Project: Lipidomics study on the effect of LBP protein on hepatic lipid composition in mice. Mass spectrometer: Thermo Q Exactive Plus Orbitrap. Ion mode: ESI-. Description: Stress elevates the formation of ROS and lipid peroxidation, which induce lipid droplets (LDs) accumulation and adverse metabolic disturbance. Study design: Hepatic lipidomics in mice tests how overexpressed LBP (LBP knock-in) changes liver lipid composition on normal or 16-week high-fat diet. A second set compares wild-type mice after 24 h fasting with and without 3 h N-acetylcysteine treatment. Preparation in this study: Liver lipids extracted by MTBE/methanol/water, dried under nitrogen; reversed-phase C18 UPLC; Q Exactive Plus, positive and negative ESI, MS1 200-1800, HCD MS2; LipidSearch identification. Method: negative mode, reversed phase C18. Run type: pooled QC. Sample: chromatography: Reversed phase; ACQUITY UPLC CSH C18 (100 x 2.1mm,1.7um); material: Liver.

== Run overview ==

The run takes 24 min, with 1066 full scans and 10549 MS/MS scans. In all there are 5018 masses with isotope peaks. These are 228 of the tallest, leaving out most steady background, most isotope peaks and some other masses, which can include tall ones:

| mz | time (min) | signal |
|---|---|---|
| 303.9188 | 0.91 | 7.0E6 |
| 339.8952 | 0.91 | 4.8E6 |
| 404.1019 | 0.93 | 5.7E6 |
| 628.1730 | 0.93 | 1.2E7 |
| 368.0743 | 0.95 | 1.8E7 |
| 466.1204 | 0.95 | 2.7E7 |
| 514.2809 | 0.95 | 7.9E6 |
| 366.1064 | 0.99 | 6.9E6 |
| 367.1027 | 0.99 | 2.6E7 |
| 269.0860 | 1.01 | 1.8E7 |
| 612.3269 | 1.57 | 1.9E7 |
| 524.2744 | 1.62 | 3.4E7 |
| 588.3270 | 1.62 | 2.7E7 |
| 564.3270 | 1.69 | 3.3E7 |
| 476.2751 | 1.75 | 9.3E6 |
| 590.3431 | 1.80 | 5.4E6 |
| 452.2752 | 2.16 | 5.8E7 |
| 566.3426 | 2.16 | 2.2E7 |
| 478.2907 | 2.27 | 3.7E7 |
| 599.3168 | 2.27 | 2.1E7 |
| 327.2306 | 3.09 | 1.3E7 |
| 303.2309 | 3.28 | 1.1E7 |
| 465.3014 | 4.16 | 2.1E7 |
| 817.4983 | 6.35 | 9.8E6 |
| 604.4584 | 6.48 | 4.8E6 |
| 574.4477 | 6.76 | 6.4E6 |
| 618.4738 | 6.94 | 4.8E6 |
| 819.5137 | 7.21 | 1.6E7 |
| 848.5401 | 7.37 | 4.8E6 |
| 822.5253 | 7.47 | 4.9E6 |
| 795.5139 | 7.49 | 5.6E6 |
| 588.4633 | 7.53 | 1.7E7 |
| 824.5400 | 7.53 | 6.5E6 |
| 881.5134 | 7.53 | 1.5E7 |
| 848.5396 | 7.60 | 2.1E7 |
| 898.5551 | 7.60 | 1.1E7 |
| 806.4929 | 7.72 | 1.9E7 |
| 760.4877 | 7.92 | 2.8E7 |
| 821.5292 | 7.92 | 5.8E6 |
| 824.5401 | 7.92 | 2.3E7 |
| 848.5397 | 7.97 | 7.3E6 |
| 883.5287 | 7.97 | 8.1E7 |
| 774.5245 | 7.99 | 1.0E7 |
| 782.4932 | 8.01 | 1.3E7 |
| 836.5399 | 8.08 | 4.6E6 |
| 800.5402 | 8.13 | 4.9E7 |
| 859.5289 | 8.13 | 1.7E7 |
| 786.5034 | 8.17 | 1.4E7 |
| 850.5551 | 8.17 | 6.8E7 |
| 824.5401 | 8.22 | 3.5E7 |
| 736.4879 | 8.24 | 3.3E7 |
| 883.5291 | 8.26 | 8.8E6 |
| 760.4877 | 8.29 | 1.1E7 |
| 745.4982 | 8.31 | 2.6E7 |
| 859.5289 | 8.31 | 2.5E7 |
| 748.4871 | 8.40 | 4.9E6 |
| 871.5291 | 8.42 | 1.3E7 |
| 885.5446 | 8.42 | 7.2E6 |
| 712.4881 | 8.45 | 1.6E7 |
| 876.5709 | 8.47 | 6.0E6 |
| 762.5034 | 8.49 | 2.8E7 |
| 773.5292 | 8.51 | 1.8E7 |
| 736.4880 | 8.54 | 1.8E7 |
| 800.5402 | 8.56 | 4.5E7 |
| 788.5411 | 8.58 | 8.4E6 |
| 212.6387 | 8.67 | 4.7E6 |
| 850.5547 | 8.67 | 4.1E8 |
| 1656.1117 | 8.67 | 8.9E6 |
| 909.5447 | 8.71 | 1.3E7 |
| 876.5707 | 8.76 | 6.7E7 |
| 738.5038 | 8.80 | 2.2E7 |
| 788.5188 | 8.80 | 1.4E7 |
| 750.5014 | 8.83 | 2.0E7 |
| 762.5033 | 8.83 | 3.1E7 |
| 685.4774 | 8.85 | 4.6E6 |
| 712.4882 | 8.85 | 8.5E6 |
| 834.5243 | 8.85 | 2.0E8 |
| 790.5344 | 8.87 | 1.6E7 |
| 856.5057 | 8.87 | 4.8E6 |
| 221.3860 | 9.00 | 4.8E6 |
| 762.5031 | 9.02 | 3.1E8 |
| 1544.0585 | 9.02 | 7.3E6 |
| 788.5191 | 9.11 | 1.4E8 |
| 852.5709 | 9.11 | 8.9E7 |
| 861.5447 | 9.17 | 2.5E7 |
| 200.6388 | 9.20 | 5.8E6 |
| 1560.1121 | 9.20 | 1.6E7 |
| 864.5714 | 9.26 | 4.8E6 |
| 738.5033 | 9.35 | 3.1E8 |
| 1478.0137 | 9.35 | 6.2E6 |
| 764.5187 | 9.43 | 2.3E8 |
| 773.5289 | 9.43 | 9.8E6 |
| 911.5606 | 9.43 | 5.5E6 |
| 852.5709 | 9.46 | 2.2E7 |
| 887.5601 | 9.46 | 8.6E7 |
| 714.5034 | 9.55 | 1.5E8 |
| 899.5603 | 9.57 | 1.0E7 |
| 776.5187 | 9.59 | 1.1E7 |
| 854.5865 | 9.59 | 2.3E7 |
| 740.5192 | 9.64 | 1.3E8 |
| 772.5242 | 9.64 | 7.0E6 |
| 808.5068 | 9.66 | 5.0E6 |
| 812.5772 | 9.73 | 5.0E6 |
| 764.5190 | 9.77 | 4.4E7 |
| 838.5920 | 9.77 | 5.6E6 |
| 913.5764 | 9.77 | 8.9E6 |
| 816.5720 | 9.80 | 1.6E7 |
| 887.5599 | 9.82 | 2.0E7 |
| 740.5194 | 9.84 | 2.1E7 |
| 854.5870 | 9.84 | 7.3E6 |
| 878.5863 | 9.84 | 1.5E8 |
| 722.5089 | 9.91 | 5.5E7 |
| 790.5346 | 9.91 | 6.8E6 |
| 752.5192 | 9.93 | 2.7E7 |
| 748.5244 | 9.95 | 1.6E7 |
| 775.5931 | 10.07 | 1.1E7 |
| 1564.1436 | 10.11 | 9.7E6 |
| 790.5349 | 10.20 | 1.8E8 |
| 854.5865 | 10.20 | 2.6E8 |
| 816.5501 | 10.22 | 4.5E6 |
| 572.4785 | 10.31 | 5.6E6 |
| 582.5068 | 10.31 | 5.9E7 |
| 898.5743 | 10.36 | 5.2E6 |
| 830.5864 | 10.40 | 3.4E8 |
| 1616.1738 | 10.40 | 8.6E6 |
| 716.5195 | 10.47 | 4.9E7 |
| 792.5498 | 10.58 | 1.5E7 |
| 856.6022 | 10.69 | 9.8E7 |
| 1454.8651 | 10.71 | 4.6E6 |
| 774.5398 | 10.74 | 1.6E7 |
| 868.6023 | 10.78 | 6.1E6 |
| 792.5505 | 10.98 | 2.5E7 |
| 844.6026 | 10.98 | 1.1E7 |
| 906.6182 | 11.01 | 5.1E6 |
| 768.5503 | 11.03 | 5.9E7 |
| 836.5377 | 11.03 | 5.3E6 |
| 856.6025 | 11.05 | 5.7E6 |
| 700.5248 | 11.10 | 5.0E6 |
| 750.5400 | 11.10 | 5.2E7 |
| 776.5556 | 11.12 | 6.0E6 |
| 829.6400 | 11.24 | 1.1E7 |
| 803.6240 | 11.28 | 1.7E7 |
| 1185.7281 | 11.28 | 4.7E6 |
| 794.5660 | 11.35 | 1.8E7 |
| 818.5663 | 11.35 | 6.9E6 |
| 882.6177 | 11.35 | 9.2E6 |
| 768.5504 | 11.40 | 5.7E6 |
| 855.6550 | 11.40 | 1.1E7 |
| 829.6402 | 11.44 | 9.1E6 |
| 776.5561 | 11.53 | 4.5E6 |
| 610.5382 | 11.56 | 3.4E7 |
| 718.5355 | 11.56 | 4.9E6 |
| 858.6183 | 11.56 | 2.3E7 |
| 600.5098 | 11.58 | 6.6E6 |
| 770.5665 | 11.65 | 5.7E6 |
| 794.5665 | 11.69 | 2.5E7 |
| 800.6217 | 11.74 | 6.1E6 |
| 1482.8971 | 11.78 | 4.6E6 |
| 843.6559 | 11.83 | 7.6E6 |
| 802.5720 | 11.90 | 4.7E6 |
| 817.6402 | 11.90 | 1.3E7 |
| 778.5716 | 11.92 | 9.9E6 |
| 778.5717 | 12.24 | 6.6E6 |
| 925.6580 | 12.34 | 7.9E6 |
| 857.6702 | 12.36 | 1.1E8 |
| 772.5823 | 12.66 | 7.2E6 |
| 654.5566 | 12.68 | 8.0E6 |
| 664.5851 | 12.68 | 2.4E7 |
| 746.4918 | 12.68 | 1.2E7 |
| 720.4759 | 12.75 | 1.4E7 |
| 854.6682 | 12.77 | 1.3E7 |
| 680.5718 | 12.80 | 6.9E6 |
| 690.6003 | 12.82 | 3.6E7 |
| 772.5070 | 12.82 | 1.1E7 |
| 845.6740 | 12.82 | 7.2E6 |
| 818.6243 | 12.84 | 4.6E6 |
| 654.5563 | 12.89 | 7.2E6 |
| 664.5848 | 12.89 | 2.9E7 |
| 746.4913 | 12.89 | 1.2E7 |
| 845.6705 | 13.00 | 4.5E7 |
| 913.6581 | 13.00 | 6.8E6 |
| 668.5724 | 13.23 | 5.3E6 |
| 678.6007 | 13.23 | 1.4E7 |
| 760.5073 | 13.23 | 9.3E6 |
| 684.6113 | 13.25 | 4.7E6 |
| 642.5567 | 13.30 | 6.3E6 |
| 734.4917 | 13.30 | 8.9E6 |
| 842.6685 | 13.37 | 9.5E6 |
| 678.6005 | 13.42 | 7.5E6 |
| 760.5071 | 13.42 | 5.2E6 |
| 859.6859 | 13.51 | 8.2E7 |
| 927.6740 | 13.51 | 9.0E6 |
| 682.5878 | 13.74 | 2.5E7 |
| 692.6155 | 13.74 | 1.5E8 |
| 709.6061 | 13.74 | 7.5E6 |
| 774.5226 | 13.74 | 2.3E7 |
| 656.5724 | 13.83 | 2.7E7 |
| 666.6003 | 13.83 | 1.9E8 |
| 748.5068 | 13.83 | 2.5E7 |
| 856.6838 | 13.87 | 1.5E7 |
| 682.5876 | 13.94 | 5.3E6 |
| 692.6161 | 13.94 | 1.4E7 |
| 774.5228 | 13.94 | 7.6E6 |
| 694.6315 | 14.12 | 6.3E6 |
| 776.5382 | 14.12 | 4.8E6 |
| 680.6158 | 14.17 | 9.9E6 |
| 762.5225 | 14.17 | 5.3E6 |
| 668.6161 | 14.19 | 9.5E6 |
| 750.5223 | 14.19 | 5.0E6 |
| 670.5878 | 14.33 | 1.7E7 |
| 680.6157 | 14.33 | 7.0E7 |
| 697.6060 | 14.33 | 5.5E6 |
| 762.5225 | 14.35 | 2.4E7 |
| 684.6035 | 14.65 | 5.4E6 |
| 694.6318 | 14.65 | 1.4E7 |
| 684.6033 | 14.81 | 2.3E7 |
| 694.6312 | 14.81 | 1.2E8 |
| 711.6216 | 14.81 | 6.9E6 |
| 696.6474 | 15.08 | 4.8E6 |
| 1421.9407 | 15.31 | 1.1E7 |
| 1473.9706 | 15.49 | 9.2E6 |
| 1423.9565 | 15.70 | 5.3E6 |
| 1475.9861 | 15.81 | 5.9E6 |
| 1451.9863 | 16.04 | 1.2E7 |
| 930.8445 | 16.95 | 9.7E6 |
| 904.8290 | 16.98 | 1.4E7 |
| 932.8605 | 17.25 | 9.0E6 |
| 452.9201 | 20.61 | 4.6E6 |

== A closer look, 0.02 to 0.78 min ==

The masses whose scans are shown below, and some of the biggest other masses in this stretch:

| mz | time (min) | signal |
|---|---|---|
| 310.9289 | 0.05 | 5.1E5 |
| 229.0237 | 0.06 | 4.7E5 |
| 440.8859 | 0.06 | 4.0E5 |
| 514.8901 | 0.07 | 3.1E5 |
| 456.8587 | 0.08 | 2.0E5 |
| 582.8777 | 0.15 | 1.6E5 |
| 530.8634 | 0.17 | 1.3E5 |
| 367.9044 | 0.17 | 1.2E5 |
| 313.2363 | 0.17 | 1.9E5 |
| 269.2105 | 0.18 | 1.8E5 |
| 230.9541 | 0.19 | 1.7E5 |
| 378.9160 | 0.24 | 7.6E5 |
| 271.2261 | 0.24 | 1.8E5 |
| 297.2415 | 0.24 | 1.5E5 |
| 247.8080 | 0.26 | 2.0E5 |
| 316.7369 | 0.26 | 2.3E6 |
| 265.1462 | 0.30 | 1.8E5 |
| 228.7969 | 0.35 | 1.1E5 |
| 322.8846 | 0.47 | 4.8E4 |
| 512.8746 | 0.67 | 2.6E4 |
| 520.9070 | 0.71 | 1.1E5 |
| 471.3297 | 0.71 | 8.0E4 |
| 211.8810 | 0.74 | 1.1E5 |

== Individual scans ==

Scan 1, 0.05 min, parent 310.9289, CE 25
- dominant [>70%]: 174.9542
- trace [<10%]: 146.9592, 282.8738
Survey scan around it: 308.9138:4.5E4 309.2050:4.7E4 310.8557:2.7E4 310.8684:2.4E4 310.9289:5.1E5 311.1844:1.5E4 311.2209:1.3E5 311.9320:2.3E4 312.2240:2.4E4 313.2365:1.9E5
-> Reads as inorganic or metal-containing ion.

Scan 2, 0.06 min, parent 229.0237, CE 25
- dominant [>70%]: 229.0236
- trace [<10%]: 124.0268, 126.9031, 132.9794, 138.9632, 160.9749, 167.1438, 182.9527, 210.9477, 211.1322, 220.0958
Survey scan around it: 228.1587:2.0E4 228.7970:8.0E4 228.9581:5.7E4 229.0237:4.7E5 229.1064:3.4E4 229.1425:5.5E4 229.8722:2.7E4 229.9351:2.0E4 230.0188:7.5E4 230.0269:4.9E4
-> Reads as inorganic or metal-containing ion.

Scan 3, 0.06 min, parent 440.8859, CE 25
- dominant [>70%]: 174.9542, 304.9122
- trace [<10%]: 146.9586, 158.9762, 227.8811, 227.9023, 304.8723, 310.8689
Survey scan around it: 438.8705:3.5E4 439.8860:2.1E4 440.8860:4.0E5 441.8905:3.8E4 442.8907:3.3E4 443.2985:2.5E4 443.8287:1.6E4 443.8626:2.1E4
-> Reads as inorganic or metal-containing ion. This scan alone may not settle the call.

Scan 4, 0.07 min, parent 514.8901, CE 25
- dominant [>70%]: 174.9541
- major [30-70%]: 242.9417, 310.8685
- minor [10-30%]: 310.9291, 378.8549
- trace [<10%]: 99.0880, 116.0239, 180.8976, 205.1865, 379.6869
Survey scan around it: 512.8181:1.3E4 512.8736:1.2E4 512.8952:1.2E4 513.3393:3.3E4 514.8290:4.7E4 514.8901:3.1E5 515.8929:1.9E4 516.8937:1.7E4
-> Reads as inorganic or metal-containing ion.

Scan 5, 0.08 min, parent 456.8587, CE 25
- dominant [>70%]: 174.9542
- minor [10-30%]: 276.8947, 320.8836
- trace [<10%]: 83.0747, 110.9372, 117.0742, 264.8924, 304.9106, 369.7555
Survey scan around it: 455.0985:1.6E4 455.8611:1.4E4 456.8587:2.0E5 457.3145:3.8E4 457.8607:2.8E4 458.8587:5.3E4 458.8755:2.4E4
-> Reads as inorganic or metal-containing ion.

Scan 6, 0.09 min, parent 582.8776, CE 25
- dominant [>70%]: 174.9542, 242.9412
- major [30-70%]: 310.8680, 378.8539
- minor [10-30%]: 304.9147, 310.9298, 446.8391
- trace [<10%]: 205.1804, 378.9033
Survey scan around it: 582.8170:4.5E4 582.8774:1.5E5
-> Reads as inorganic or metal-containing ion.

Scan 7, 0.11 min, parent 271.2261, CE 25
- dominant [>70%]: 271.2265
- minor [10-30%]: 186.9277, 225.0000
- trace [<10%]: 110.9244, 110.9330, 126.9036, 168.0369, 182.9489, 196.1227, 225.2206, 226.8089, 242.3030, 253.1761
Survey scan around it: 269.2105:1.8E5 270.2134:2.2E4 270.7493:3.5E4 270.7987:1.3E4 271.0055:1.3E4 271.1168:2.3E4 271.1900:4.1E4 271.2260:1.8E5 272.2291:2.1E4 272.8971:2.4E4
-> Ion formula probably C16H31O3-.

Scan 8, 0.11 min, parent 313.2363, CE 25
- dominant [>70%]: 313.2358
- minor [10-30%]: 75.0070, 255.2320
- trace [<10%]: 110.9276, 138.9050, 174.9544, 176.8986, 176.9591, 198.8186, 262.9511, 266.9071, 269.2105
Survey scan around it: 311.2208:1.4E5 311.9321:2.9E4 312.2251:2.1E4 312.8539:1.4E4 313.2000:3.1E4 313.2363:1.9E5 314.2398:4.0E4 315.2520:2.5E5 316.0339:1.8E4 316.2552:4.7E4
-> Ion formula probably C18H33O4-.

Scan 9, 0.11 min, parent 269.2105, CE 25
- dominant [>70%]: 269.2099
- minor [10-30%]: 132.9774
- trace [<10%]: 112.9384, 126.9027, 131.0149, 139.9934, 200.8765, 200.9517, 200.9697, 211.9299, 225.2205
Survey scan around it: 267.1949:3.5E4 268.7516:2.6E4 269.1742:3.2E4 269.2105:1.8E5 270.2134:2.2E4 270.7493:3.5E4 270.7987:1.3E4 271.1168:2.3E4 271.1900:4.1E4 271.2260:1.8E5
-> Composition C16H29O3-; not identified further. This scan alone may not settle the call.

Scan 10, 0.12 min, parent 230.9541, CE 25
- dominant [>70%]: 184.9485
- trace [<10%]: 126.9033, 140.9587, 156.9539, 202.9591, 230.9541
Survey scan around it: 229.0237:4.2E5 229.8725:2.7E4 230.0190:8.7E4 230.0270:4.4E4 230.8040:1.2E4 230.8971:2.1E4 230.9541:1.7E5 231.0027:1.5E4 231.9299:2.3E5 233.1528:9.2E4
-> Reads as inorganic or metal-containing ion.

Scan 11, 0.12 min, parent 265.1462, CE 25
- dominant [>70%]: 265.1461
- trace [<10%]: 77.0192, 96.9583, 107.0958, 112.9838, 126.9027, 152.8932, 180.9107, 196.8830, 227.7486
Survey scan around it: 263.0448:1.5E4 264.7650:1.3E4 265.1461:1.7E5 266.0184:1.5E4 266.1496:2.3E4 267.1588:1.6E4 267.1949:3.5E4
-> Reads as inorganic or metal-containing ion.

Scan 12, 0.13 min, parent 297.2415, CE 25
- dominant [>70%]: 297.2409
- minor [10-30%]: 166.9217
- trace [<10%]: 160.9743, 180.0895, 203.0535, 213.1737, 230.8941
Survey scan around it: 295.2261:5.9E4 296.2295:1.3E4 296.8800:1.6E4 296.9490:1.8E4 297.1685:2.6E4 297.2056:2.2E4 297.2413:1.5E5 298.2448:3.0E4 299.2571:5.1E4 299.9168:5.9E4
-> Ion formula probably C18H33O3-. This scan alone may not settle the call.

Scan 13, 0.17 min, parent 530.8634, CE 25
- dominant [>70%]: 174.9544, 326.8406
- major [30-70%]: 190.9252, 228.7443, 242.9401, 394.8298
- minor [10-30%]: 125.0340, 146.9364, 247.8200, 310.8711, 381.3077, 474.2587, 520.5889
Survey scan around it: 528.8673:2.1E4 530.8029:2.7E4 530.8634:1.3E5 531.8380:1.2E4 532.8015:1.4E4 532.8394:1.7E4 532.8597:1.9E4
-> Reads as inorganic or metal-containing ion.

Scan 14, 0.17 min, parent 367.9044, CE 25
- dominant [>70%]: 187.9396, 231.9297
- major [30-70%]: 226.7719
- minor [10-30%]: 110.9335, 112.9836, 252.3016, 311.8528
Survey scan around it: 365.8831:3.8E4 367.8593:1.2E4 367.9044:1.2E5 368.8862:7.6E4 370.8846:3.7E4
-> Reads as inorganic or metal-containing ion.

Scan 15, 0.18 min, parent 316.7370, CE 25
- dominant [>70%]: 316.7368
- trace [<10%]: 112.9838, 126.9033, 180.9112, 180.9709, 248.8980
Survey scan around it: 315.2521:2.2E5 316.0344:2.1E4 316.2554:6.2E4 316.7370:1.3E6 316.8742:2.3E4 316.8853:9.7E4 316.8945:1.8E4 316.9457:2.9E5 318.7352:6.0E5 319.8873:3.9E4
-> Reads as inorganic or metal-containing ion.

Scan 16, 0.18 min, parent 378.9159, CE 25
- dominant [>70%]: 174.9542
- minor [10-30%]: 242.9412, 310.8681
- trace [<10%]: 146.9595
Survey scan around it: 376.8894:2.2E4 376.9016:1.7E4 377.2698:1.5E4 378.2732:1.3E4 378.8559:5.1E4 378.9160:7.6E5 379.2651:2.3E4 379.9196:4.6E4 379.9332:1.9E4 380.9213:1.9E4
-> Reads as inorganic or metal-containing ion.

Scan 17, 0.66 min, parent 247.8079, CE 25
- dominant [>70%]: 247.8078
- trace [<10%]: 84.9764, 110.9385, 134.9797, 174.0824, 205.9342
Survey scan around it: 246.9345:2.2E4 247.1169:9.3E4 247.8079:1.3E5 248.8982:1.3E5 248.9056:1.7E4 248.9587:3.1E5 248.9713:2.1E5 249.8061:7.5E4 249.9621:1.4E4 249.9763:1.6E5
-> Reads as inorganic or metal-containing ion.

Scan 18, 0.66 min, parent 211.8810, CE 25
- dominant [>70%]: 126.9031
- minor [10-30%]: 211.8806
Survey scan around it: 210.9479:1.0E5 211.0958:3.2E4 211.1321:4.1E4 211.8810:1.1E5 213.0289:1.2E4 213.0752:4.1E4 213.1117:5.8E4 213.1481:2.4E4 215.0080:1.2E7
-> Reads as inorganic or metal-containing ion.

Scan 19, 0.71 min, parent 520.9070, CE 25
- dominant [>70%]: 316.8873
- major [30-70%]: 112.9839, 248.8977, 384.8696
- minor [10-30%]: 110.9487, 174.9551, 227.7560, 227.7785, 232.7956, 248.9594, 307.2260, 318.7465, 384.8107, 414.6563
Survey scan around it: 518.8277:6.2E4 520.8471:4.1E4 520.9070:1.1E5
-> Reads as inorganic or metal-containing ion.

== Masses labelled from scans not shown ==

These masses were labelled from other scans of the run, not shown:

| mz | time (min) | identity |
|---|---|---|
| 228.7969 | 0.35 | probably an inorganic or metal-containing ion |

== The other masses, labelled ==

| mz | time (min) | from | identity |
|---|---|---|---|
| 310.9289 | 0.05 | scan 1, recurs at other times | probably an inorganic or metal-containing ion (perhaps background, or a peak's tail) |
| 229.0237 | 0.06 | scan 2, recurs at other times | probably an inorganic or metal-containing ion (perhaps background, or a peak's tail) |
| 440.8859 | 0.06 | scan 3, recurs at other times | probably an inorganic or metal-containing ion (perhaps background, or a peak's tail) |
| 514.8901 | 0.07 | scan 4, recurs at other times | probably an inorganic or metal-containing ion (perhaps background, or a peak's tail) |
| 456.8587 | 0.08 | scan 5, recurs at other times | probably an inorganic or metal-containing ion (perhaps background, or a peak's tail) |
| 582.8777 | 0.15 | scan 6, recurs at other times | probably an inorganic or metal-containing ion (perhaps background, or a peak's tail) |
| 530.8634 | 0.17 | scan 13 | probably an inorganic or metal-containing ion |
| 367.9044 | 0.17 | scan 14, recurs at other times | probably an inorganic or metal-containing ion (perhaps background, or a peak's tail) |
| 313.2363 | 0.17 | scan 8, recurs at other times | tentatively C18H33O4- (perhaps background, or a peak's tail) |
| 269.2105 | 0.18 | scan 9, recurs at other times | probably C16H29O3- (perhaps background, or a peak's tail) |
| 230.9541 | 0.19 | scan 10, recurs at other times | probably an inorganic or metal-containing ion (perhaps background, or a peak's tail) |
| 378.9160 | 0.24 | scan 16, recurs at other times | probably an inorganic or metal-containing ion (perhaps background, or a peak's tail) |
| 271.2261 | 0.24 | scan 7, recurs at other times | tentatively C16H31O3- (perhaps background, or a peak's tail) |
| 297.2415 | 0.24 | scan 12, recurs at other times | tentatively C18H33O3- (perhaps background, or a peak's tail) |
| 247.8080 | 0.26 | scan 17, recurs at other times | probably an inorganic or metal-containing ion (perhaps background, or a peak's tail) |
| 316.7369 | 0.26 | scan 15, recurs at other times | probably an inorganic or metal-containing ion (perhaps background, or a peak's tail) |
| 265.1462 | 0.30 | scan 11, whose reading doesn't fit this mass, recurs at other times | unknown (perhaps background, or a peak's tail) |
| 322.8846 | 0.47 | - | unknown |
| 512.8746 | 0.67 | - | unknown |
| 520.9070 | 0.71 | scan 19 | probably an inorganic or metal-containing ion |
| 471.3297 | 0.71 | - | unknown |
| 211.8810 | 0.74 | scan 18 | probably an inorganic or metal-containing ion |